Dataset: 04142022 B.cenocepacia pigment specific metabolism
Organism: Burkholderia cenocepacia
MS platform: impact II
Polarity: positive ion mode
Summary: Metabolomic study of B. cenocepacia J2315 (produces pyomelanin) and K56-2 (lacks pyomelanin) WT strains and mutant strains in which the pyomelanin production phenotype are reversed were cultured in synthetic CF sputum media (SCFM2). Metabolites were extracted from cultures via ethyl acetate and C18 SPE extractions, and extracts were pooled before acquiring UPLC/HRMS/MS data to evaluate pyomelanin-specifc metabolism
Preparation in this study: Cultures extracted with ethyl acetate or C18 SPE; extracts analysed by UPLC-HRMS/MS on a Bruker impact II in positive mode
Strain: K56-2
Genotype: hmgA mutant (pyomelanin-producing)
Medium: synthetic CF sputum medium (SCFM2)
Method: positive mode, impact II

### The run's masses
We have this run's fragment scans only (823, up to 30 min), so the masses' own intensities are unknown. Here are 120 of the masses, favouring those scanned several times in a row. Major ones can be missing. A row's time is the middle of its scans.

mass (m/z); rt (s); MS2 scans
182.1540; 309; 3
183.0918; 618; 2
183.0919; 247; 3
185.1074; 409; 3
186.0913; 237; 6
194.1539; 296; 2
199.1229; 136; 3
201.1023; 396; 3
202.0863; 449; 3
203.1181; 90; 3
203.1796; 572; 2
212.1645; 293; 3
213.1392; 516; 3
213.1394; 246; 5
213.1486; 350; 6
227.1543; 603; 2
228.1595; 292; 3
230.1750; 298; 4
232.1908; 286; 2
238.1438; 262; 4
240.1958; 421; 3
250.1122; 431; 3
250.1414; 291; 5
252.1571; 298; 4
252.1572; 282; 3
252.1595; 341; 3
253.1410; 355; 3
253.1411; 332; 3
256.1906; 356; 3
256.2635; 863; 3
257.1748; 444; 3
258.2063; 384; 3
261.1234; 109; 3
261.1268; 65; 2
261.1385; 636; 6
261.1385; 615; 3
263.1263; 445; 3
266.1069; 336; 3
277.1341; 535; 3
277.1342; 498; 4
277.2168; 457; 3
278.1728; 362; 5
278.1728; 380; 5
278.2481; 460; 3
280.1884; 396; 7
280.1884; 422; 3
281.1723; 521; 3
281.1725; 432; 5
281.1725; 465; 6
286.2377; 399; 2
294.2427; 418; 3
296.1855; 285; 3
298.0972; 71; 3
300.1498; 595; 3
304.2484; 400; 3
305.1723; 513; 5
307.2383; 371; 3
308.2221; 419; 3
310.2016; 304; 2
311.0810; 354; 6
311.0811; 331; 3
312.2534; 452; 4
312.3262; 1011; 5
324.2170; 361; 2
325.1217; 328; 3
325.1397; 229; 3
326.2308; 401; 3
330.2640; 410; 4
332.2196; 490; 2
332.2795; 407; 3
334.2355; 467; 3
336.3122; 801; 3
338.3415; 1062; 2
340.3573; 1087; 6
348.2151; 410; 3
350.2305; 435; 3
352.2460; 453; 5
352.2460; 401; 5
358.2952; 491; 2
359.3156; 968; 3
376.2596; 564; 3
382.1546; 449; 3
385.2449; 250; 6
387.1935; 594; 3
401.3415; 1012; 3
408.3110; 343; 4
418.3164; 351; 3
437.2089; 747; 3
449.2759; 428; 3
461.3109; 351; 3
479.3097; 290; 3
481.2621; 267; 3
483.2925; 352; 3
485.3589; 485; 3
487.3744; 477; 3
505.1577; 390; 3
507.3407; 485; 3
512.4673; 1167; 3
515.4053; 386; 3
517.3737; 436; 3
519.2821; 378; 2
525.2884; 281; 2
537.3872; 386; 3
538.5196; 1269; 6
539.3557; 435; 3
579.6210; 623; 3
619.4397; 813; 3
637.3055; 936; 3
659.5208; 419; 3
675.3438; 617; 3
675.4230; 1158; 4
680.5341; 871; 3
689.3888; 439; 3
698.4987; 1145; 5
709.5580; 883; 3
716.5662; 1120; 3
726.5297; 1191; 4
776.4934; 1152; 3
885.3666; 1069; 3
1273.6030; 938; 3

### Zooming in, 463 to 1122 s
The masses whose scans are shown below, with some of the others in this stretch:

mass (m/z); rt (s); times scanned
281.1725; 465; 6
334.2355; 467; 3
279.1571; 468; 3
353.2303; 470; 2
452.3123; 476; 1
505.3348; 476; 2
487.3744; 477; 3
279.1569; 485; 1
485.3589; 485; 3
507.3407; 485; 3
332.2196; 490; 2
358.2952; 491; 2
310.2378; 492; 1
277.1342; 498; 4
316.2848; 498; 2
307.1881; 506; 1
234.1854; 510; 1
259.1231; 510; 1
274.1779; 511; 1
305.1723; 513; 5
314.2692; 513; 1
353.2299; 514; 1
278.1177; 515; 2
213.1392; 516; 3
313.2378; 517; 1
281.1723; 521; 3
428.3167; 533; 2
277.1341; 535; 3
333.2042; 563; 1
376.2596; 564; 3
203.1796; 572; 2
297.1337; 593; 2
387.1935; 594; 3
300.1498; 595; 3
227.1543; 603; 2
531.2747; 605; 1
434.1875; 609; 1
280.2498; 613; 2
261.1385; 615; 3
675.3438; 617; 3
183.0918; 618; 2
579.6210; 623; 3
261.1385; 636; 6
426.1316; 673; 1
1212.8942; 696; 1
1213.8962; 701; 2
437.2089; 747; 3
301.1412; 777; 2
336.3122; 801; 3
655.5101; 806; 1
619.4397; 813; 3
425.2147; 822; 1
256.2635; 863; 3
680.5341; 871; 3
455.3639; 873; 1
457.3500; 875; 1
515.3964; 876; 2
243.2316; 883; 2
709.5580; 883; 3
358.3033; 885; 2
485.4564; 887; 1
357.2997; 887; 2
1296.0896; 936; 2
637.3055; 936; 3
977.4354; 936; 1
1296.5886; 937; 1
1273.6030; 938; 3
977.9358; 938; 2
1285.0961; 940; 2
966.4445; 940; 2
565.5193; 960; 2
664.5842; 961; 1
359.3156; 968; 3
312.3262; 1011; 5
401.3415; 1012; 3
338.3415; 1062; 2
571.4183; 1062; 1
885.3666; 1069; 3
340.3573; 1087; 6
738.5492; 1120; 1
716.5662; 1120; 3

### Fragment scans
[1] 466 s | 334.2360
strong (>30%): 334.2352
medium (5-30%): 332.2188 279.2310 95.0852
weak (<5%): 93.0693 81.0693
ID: The ion is C18H33NNaO3+. This ion alone may not settle the call. Estimated probability 0.97.
Peak assignments: m/z 334.2352 C18H33NNaO3+ precursor | m/z 279.2310 C18H31O2+ loss of H2NNaO | m/z 95.0852 C7H11+ | m/z 93.0693 C7H9+ | m/z 81.0693 C6H9+

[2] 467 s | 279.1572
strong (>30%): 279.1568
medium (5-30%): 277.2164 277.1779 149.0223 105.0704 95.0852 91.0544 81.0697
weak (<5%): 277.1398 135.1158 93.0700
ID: Ion formula probably C14H24NaO4+.

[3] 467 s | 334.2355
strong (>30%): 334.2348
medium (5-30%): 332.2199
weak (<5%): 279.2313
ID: The ion is C18H33NNaO3+. This ion alone may not settle the call.

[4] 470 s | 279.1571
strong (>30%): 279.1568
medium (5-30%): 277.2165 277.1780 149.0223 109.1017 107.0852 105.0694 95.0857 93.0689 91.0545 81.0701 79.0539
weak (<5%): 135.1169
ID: Ion formula probably C14H24NaO4+. Estimated probability 0.69.
Peak assignments: m/z 279.1568 C14H24NaO4+ precursor | m/z 135.1169 C10H15+ | m/z 109.1017 C8H13+ | m/z 107.0852 C8H11+ | m/z 105.0694 C8H9+ | m/z 95.0857 C7H11+ | m/z 93.0689 C7H9+ | m/z 91.0545 C7H7+ | m/z 81.0701 C6H9+ | m/z 79.0539 C6H7+

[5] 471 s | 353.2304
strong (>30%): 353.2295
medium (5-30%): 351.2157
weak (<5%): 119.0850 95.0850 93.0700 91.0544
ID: Ion formula probably C18H34NaO5+.

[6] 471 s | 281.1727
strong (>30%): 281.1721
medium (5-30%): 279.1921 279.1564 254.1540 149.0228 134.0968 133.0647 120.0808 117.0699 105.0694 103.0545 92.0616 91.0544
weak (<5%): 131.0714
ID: Small ions: 134.0968 C9H12N+, 120.0808 C8H10N+, 105.0694 C8H9+.

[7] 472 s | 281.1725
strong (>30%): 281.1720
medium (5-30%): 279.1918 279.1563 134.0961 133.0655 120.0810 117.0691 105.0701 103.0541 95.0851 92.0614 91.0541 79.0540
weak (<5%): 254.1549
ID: Small ions: 134.0961 C9H12N+, 120.0810 C8H10N+, 95.0851 C7H11+, 79.0540 C6H7+.

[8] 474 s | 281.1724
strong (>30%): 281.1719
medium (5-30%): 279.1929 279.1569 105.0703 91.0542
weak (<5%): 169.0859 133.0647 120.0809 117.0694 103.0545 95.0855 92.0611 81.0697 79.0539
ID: Small ions: 120.0809 C8H10N+, 117.0694 C9H9+, 95.0855 C7H11+, 81.0697 C6H9+, 79.0539 C6H7+.

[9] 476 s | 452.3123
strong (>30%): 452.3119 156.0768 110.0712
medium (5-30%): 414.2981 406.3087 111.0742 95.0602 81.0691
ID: C24H42N3O5+; most likely C24H41N3O5 as [M+H]+. No structure assigned. Estimated probability 0.93. Class: Carboxylic acids and derivatives.
Peak assignments: m/z 452.3119 C24H42N3O5+ precursor | m/z 156.0768 C6H10N3O2+ | m/z 110.0712 C5H8N3+ | m/z 95.0602 C5H7N2+ | m/z 81.0691 C6H9+
Chance of each structure for C24H41N3O5 [M+H]+: 0.12 O=C(O)CCCCCCCCCCCCCCCCC(=O)NC(Cc1cnc[nH]1)C(=O)O (in silico) | 0.04 O=C(CCCCCCCC1OC1CCCCCCCCO)NC(Cc1cnc[nH]1)C(=O)O (in silico) | 0.84 something else

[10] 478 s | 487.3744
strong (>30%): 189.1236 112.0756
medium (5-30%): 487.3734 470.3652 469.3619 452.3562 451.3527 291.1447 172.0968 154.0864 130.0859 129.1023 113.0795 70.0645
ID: C26H51N2O6+; most likely C26H50N2O6 as [M+H]+. No structure assigned. Estimated probability 0.86.
Peak assignments: m/z 487.3734 C26H51N2O6+ precursor | m/z 469.3619 C26H49N2O5+ loss of H2O | m/z 451.3527 C26H47N2O4+ loss of 2 H2O | m/z 189.1236 C8H17N2O3+ | m/z 172.0968 C8H14NO3+ | m/z 154.0864 C8H12NO2+ | m/z 130.0859 C6H12NO2+ | m/z 129.1023 C6H13N2O+ | m/z 112.0756 C6H10NO+ | m/z 70.0645 C4H8N+

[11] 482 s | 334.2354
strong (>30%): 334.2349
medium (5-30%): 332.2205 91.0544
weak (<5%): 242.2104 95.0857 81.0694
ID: Ion formula probably C18H33NNaO3+. Estimated probability 0.77.
Peak assignments: m/z 334.2349 C18H33NNaO3+ precursor | m/z 242.2104 C14H28NO2+ loss of C4H5NaO | m/z 95.0857 C7H11+ | m/z 91.0544 C7H7+ | m/z 81.0694 C6H9+

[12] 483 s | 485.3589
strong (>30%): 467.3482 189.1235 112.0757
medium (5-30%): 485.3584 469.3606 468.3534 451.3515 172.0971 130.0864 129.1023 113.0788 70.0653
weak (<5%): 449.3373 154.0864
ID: [M+H]+ of C26H48N2O6; a weak lead is CC(=O)NCCCCC(NC(=O)CCCCCCCCCCCCCCCCC(=O)O)C(=O)O or something close to it. Estimated probability 0.51.
Peak assignments: m/z 485.3584 C26H49N2O6+ precursor | m/z 467.3482 C26H47N2O5+ loss of H2O | m/z 449.3373 C26H45N2O4+ loss of 2 H2O | m/z 189.1235 C8H17N2O3+ | m/z 172.0971 C8H14NO3+ | m/z 154.0864 C8H12NO2+ | m/z 130.0864 C6H12NO2+ | m/z 129.1023 C6H13N2O+ | m/z 112.0757 C6H10NO+ | m/z 70.0653 C4H8N+
Chance of each structure for C26H48N2O6 [M+H]+: 0.40 CC(=O)NCCCCC(NC(=O)CCCCCCCCCCCCCCCCC(=O)O)C(=O)O | 0.06 CC(=O)NC(CCCCNC(=O)CCCCCCCCCCCCCCCCC(=O)O)C(=O)O (in silico) | 0.05 CCCNC(=O)CCC(NC(=O)CCCCCCCCCCCCCCCCC(=O)O)C(=O)O | 0.49 something else

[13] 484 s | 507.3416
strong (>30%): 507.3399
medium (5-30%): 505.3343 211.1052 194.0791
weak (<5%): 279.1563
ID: Appears at about the same time as scan 12, and together they fit one molecule, C26H48N2O6, as [M+H]+ there and [M+Na]+ here. So this ion is probably C26H48N2NaO6+.
Peak assignments: m/z 279.1563 C14H24NaO4+ | m/z 211.1052 C8H16N2NaO3+ | m/z 194.0791 C8H13NNaO3+

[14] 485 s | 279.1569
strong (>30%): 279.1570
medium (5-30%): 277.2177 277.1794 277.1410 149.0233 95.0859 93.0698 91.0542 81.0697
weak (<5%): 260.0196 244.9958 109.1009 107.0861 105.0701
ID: Ion formula probably C14H24NaO4+. Estimated probability 0.69.
Peak assignments: m/z 279.1570 C14H24NaO4+ precursor | m/z 109.1009 C8H13+ | m/z 107.0861 C8H11+ | m/z 105.0701 C8H9+ | m/z 95.0859 C7H11+ | m/z 93.0698 C7H9+ | m/z 91.0542 C7H7+ | m/z 81.0697 C6H9+

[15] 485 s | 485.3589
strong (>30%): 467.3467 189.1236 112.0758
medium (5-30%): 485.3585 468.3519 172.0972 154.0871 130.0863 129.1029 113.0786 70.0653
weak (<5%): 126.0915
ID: [M+H]+ of C26H48N2O6; a weak lead is CC(=O)NCCCCC(NC(=O)CCCCCCCCCCCCCCCCC(=O)O)C(=O)O or something close to it. Estimated probability 0.51.
Peak assignments: m/z 485.3585 C26H49N2O6+ precursor | m/z 467.3467 C26H47N2O5+ loss of H2O | m/z 189.1236 C8H17N2O3+ | m/z 172.0972 C8H14NO3+ | m/z 154.0871 C8H12NO2+ | m/z 130.0863 C6H12NO2+ | m/z 129.1029 C6H13N2O+ | m/z 126.0915 C7H12NO+ | m/z 112.0758 C6H10NO+ | m/z 70.0653 C4H8N+
Chance of each structure for C26H48N2O6 [M+H]+: 0.40 CC(=O)NCCCCC(NC(=O)CCCCCCCCCCCCCCCCC(=O)O)C(=O)O | 0.06 CC(=O)NC(CCCCNC(=O)CCCCCCCCCCCCCCCCC(=O)O)C(=O)O (in silico) | 0.05 CCCNC(=O)CCC(NC(=O)CCCCCCCCCCCCCCCCC(=O)O)C(=O)O | 0.49 something else

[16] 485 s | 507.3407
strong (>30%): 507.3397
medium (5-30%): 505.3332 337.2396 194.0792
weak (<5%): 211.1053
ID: Elutes with scan 12, and together they fit one molecule, C26H48N2O6, as [M+H]+ there and [M+Na]+ here. So this ion is probably C26H48N2NaO6+.
Peak assignments: m/z 337.2396 C23H31NO+• | m/z 211.1053 C8H16N2NaO3+ | m/z 194.0792 C8H13NNaO3+

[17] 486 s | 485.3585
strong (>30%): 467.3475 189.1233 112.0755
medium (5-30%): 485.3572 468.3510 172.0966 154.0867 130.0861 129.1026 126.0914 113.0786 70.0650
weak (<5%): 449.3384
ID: [M+H]+ of C26H48N2O6; a weak lead is CC(=O)NCCCCC(NC(=O)CCCCCCCCCCCCCCCCC(=O)O)C(=O)O or something close to it. Estimated probability 0.51.
Peak assignments: m/z 485.3572 C26H49N2O6+ precursor | m/z 467.3475 C26H47N2O5+ loss of H2O | m/z 449.3384 C26H45N2O4+ loss of 2 H2O | m/z 189.1233 C8H17N2O3+ | m/z 172.0966 C8H14NO3+ | m/z 154.0867 C8H12NO2+ | m/z 130.0861 C6H12NO2+ | m/z 129.1026 C6H13N2O+ | m/z 126.0914 C7H12NO+ | m/z 112.0755 C6H10NO+ | m/z 70.0650 C4H8N+
Chance of each structure for C26H48N2O6 [M+H]+: 0.40 CC(=O)NCCCCC(NC(=O)CCCCCCCCCCCCCCCCC(=O)O)C(=O)O | 0.06 CC(=O)NC(CCCCNC(=O)CCCCCCCCCCCCCCCCC(=O)O)C(=O)O (in silico) | 0.05 CCCNC(=O)CCC(NC(=O)CCCCCCCCCCCCCCCCC(=O)O)C(=O)O | 0.49 something else

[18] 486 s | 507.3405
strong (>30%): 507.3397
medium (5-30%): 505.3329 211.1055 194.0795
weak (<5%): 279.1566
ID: Elutes with scan 12, and the two masses fit one molecule, C26H48N2O6, as [M+H]+ there and [M+Na]+ here. The ion is then C26H48N2NaO6+.
Peak assignments: m/z 279.1566 C14H24NaO4+ | m/z 211.1055 C8H16N2NaO3+ | m/z 194.0795 C8H13NNaO3+

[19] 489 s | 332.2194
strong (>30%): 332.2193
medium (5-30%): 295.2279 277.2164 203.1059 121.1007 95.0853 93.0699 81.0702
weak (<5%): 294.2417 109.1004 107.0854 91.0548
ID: The ion is C18H31NNaO3+. This ion alone may not settle the call. Estimated probability 0.97.
Peak assignments: m/z 332.2193 C18H31NNaO3+ precursor | m/z 277.2164 C18H29O2+ loss of H2NNaO | m/z 121.1007 C9H13+ | m/z 109.1004 C8H13+ | m/z 107.0854 C8H11+ | m/z 95.0853 C7H11+ | m/z 93.0699 C7H9+ | m/z 91.0548 C7H7+ | m/z 81.0702 C6H9+

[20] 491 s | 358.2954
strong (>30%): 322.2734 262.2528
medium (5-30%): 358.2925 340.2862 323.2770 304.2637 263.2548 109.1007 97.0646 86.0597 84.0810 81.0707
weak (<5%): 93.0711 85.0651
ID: The ion is C20H40NO4+. Estimated probability 0.99.
Peak assignments: m/z 358.2925 C20H40NO4+ precursor | m/z 322.2734 C20H36NO2+ loss of 2 H2O | m/z 304.2637 C20H34NO+ loss of 3 H2O | m/z 262.2528 C18H32N+ | m/z 109.1007 C8H13+ | m/z 97.0646 C6H9O+ | m/z 86.0597 C4H8NO+ | m/z 85.0651 C5H9O+ | m/z 84.0810 C5H10N+ | m/z 81.0707 C6H9+

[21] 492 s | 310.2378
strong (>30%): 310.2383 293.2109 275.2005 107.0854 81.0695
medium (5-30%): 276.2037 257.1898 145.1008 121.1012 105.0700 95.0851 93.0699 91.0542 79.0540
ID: The ion is C18H32NO3+. Estimated probability 1.00.
Peak assignments: m/z 310.2383 C18H32NO3+ precursor | m/z 293.2109 C18H29O3+ loss of NH3 | m/z 275.2005 C18H27O2+ loss of H2O + NH3 | m/z 257.1898 C18H25O+ loss of 2 H2O + NH3 | m/z 145.1008 C11H13+ | m/z 121.1012 C9H13+ | m/z 107.0854 C8H11+ | m/z 105.0700 C8H9+ | m/z 95.0851 C7H11+ | m/z 93.0699 C7H9+ | m/z 91.0542 C7H7+ | m/z 81.0695 C6H9+ | m/z 79.0540 C6H7+

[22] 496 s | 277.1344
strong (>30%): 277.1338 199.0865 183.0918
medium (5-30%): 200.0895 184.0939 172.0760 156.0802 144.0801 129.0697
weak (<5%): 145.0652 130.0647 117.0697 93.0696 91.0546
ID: Ion formula probably C18H17N2O+. Estimated probability 0.80.
Peak assignments: m/z 277.1338 C18H17N2O+ precursor | m/z 199.0865 C12H11N2O+ loss of C6H6 | m/z 183.0918 C12H11N2+ loss of C6H6O | m/z 172.0760 C11H10NO+ | m/z 156.0802 C11H10N+ | m/z 145.0652 C10H9O+ | m/z 144.0801 C10H10N+ | m/z 130.0647 C9H8N+ | m/z 129.0697 C10H9+ | m/z 117.0697 C9H9+ | m/z 93.0696 C7H9+ | m/z 91.0546 C7H7+

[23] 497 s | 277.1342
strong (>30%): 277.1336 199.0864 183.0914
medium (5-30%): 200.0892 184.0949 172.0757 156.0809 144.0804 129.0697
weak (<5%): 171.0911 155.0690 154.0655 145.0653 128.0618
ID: Ion formula probably C18H17N2O+. Estimated probability 0.80.
Peak assignments: m/z 277.1336 C18H17N2O+ precursor | m/z 199.0864 C12H11N2O+ loss of C6H6 | m/z 183.0914 C12H11N2+ loss of C6H6O | m/z 172.0757 C11H10NO+ | m/z 171.0911 C11H11N2+ | m/z 156.0809 C11H10N+ | m/z 154.0655 C11H8N+ | m/z 145.0653 C10H9O+ | m/z 144.0804 C10H10N+ | m/z 129.0697 C10H9+

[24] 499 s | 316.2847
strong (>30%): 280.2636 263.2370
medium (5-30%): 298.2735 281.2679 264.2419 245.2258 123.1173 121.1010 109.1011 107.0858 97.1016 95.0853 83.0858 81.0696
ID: C18H38NO3+; most likely C18H37NO3 as [M+H]+. No structure assigned. Estimated probability 0.99. Class: Fatty Acyls.
Peak assignments: m/z 298.2735 C18H36NO2+ loss of H2O | m/z 280.2636 C18H34NO+ loss of 2 H2O | m/z 263.2370 C18H31O+ loss of 2 H2O + NH3 | m/z 245.2258 C18H29+ | m/z 123.1173 C9H15+ | m/z 121.1010 C9H13+ | m/z 109.1011 C8H13+ | m/z 107.0858 C8H11+ | m/z 97.1016 C7H13+ | m/z 95.0853 C7H11+ | m/z 83.0858 C6H11+ | m/z 81.0696 C6H9+

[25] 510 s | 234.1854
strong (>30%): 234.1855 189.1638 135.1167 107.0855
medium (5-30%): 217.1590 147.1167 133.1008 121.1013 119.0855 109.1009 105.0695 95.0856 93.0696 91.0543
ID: The ion is C15H24NO+. Estimated probability 1.00.
Peak assignments: m/z 234.1855 C15H24NO+ precursor | m/z 217.1590 C15H21O+ loss of NH3 | m/z 189.1638 C14H21+ loss of CH3NO | m/z 147.1167 C11H15+ loss of C4H9NO | m/z 135.1167 C10H15+ loss of C5H9NO | m/z 133.1008 C10H13+ | m/z 121.1013 C9H13+ | m/z 119.0855 C9H11+ | m/z 109.1009 C8H13+ | m/z 107.0855 C8H11+ | m/z 105.0695 C8H9+ | m/z 95.0856 C7H11+ | m/z 93.0696 C7H9+ | m/z 91.0543 C7H7+

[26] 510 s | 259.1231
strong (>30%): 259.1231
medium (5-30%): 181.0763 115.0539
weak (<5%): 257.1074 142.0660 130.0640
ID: C18H15N2+; most likely C18H14N2 as [M+H]+. No structure assigned. Estimated probability 0.88.
Peak assignments: m/z 259.1231 C18H15N2+ precursor | m/z 181.0763 C12H9N2+ loss of C6H6 | m/z 142.0660 C10H8N+ | m/z 115.0539 C9H7+
Chance of each structure: 0.27 Marinoquinoline C, c1ccc(Cc2nc3ccccc3c3cc[nH]c23)cc1 as [M+H]+ | 0.08 2-methyl-1-phenyl-9H-pyrido[3,4-b]indol-2-ium, C[n+]1ccc2c([nH]c3ccccc32)c1-c1ccccc1 as [M]+ | 0.05 3-[1-(1H-indol-3-yl)ethenyl]-1H-indole, C=C(c1c[nH]c2ccccc12)c1c[nH]c2ccccc12 as [M+H]+ | 0.60 something else

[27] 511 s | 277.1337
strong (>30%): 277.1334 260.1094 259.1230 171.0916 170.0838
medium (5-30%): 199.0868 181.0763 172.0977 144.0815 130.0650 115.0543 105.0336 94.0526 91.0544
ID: The ion is C18H17N2O+. Estimated probability 1.00.
Peak assignments: m/z 277.1334 C18H17N2O+ precursor | m/z 259.1230 C18H15N2+ loss of H2O | m/z 199.0868 C12H11N2O+ loss of C6H6 | m/z 181.0763 C12H9N2+ loss of C6H8O | m/z 171.0916 C11H11N2+ | m/z 170.0838 C11H10N2+• | m/z 144.0815 C10H10N+ | m/z 130.0650 C9H8N+ | m/z 115.0543 C9H7+ | m/z 105.0336 C7H5O+ | m/z 94.0526 C5H6N2+• | m/z 91.0544 C7H7+

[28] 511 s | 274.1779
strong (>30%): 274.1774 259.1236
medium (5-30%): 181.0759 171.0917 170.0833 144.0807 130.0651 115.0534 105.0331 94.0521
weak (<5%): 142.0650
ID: No confident match or formula.

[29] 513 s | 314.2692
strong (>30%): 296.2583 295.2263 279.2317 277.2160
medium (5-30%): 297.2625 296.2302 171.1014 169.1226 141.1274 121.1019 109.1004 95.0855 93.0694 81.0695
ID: The ion is C18H36NO3+. Estimated probability 1.00.
Peak assignments: m/z 296.2583 C18H34NO2+ loss of H2O | m/z 279.2317 C18H31O2+ loss of H2O + NH3 | m/z 171.1014 C9H15O3+ | m/z 169.1226 C10H17O2+ | m/z 141.1274 C9H17O+ | m/z 121.1019 C9H13+ | m/z 109.1004 C8H13+ | m/z 95.0855 C7H11+ | m/z 93.0694 C7H9+ | m/z 81.0695 C6H9+

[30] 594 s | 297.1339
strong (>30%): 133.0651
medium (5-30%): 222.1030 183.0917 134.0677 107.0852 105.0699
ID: C15H21O6+; most likely C15H20O6 as [M+H]+. No structure assigned. Estimated probability 0.88.
Peak assignments: m/z 133.0651 C9H9O+ | m/z 107.0852 C8H11+ | m/z 105.0699 C8H9+

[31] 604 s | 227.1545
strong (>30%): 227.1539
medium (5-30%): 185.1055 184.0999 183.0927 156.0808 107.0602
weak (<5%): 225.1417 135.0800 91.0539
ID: [M+H]+ of C15H18N2, probably N-Isopropyl-N-phenyl-p-phenylenediamine, CC(C)Nc1ccc(Nc2ccccc2)cc1. Estimated probability 0.89. Class: Organonitrogen compounds.
Peak assignments: m/z 227.1539 C15H19N2+ precursor | m/z 184.0999 C12H12N2+• | m/z 156.0808 C11H10N+ loss of C4H9N | m/z 107.0602 C6H7N2+ | m/z 91.0539 C7H7+
Chance of each structure for C15H18N2 [M+H]+: 0.89 N-Isopropyl-N-phenyl-p-phenylenediamine, CC(C)Nc1ccc(Nc2ccccc2)cc1 | 0.11 something else

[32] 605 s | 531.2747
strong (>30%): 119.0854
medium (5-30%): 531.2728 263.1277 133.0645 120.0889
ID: Ranked ion formulas (unconfirmed): C25H43N2O8S+ 0.10. Small ions: 119.0854 C9H11+.

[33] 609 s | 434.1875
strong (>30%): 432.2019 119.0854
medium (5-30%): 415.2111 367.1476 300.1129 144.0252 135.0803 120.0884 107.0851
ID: Small ions: 135.0803 C9H11O+, 119.0854 C9H11+, 107.0851 C8H11+.

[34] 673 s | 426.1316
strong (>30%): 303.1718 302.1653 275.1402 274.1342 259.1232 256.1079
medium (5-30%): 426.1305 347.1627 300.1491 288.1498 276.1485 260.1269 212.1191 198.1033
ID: Unknown.

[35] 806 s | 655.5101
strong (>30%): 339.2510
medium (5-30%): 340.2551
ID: Ion formula probably C36H72NaO8+. Estimated probability 0.86.
Peak assignments: m/z 339.2510 C18H36NaO4+

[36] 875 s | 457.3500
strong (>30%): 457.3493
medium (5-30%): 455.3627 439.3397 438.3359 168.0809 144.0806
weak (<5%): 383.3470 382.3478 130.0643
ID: Losses from the precursor: H2O to 439.3397. Small ions: 144.0806 C10H10N+.

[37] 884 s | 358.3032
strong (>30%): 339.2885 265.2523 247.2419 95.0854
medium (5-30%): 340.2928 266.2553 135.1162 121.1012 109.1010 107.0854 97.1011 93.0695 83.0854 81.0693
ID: Likely the lipid MG 18:1 (C21H40O4, [M+H]+). What was isolated is the M+1 isotope of that ion. Estimated probability 0.88.

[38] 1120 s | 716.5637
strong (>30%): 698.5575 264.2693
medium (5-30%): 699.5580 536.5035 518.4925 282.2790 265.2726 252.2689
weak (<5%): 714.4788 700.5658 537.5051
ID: A weak lead: HexCer 34:1;O3, C40H77NO9, [M+H]+. Estimated probability 0.69.
Peak assignments: m/z 698.5575 C40H76NO8+ loss of H2O | m/z 536.5035 C34H66NO3+ | m/z 518.4925 C34H64NO2+ | m/z 282.2790 C18H36NO+ | m/z 264.2693 C18H34N+ | m/z 252.2689 C17H34N+

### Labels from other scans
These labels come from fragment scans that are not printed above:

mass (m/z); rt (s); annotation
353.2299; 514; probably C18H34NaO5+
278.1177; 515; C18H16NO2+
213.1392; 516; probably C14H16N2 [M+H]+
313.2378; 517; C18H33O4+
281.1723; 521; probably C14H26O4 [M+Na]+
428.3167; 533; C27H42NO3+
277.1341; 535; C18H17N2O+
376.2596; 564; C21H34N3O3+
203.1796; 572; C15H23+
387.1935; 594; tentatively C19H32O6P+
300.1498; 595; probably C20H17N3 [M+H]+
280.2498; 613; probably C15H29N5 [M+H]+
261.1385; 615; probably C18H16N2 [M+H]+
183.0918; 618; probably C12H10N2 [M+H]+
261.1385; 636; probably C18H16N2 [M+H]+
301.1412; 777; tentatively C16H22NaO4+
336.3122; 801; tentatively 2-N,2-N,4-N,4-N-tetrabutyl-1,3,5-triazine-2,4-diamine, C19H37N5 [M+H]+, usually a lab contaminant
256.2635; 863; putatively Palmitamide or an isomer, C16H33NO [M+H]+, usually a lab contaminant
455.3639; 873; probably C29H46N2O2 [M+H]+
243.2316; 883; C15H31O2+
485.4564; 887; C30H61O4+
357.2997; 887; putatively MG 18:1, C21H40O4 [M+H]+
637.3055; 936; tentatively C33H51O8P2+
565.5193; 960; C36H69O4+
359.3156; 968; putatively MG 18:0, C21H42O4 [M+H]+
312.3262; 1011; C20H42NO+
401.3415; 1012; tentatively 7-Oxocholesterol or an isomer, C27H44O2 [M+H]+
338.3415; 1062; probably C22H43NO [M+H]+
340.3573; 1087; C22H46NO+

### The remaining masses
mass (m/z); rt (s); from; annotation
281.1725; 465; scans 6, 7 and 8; no label
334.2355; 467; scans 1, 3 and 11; probably C18H33NNaO3+
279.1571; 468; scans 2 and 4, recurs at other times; tentatively C14H24NaO4+ (perhaps background, or a peak's tail)
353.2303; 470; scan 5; tentatively C18H34NaO5+
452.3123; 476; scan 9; probably C24H41N3O5 [M+H]+
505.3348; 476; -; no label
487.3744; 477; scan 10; probably C26H50N2O6 [M+H]+
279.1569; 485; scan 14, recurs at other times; tentatively C14H24NaO4+ (perhaps background, or a peak's tail)
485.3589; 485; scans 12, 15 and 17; tentatively CC(=O)NCCCCC(NC(=O)CCCCCCCCCCCCCCCCC(=O)O)C(=O)O or an isomer, C26H48N2O6 [M+H]+
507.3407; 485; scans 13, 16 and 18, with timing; probably [M+Na]+ of the molecule that gives 485.3589 (C26H48N2O6)
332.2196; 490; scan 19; probably C18H31NNaO3+
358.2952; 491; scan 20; C20H40NO4+
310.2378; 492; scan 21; C18H32NO3+
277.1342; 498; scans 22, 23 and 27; tentatively C18H17N2O+
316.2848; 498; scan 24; probably C18H37NO3 [M+H]+
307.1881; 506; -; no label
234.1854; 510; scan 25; C15H24NO+
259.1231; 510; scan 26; probably C18H14N2 [M+H]+
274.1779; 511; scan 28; no label
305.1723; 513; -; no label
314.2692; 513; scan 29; C18H36NO3+
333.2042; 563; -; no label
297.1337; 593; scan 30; probably C15H20O6 [M+H]+
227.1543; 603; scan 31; likely N-Isopropyl-N-phenyl-p-phenylenediamine, C15H18N2 [M+H]+, usually a lab contaminant
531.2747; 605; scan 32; no label
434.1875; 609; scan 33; no label
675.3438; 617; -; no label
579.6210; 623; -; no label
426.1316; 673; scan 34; no label
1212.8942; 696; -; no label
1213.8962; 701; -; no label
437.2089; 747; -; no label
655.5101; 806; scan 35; tentatively C36H72NaO8+
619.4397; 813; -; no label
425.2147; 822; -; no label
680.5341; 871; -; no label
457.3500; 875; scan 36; no label
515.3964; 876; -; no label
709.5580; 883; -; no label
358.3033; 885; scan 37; perhaps an isotope peak of C21H41O4+
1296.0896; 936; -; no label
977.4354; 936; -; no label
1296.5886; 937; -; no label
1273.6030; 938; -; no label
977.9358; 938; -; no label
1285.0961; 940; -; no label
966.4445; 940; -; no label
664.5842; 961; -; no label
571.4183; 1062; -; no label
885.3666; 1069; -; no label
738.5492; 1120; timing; probably [M+Na]+ of the molecule that gives 716.5662 (tentatively HexCer 34:1;O3)
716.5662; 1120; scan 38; tentatively HexCer 34:1;O3, C40H77NO9 [M+H]+

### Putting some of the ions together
- At 485 s, 2 masses probably come from one molecule, tentatively CC(=O)NCCCCC(NC(=O)CCCCCCCCCCCCCCCCC(=O)O)C(=O)O or an isomer (C26H48N2O6): 485.3589 [M+H]+ and 507.3407 [M+Na]+.
- At 1120 s, 2 masses probably come from one molecule, tentatively HexCer 34:1;O3 (C40H77NO9): 716.5662 [M+H]+ and 738.5492 [M+Na]+.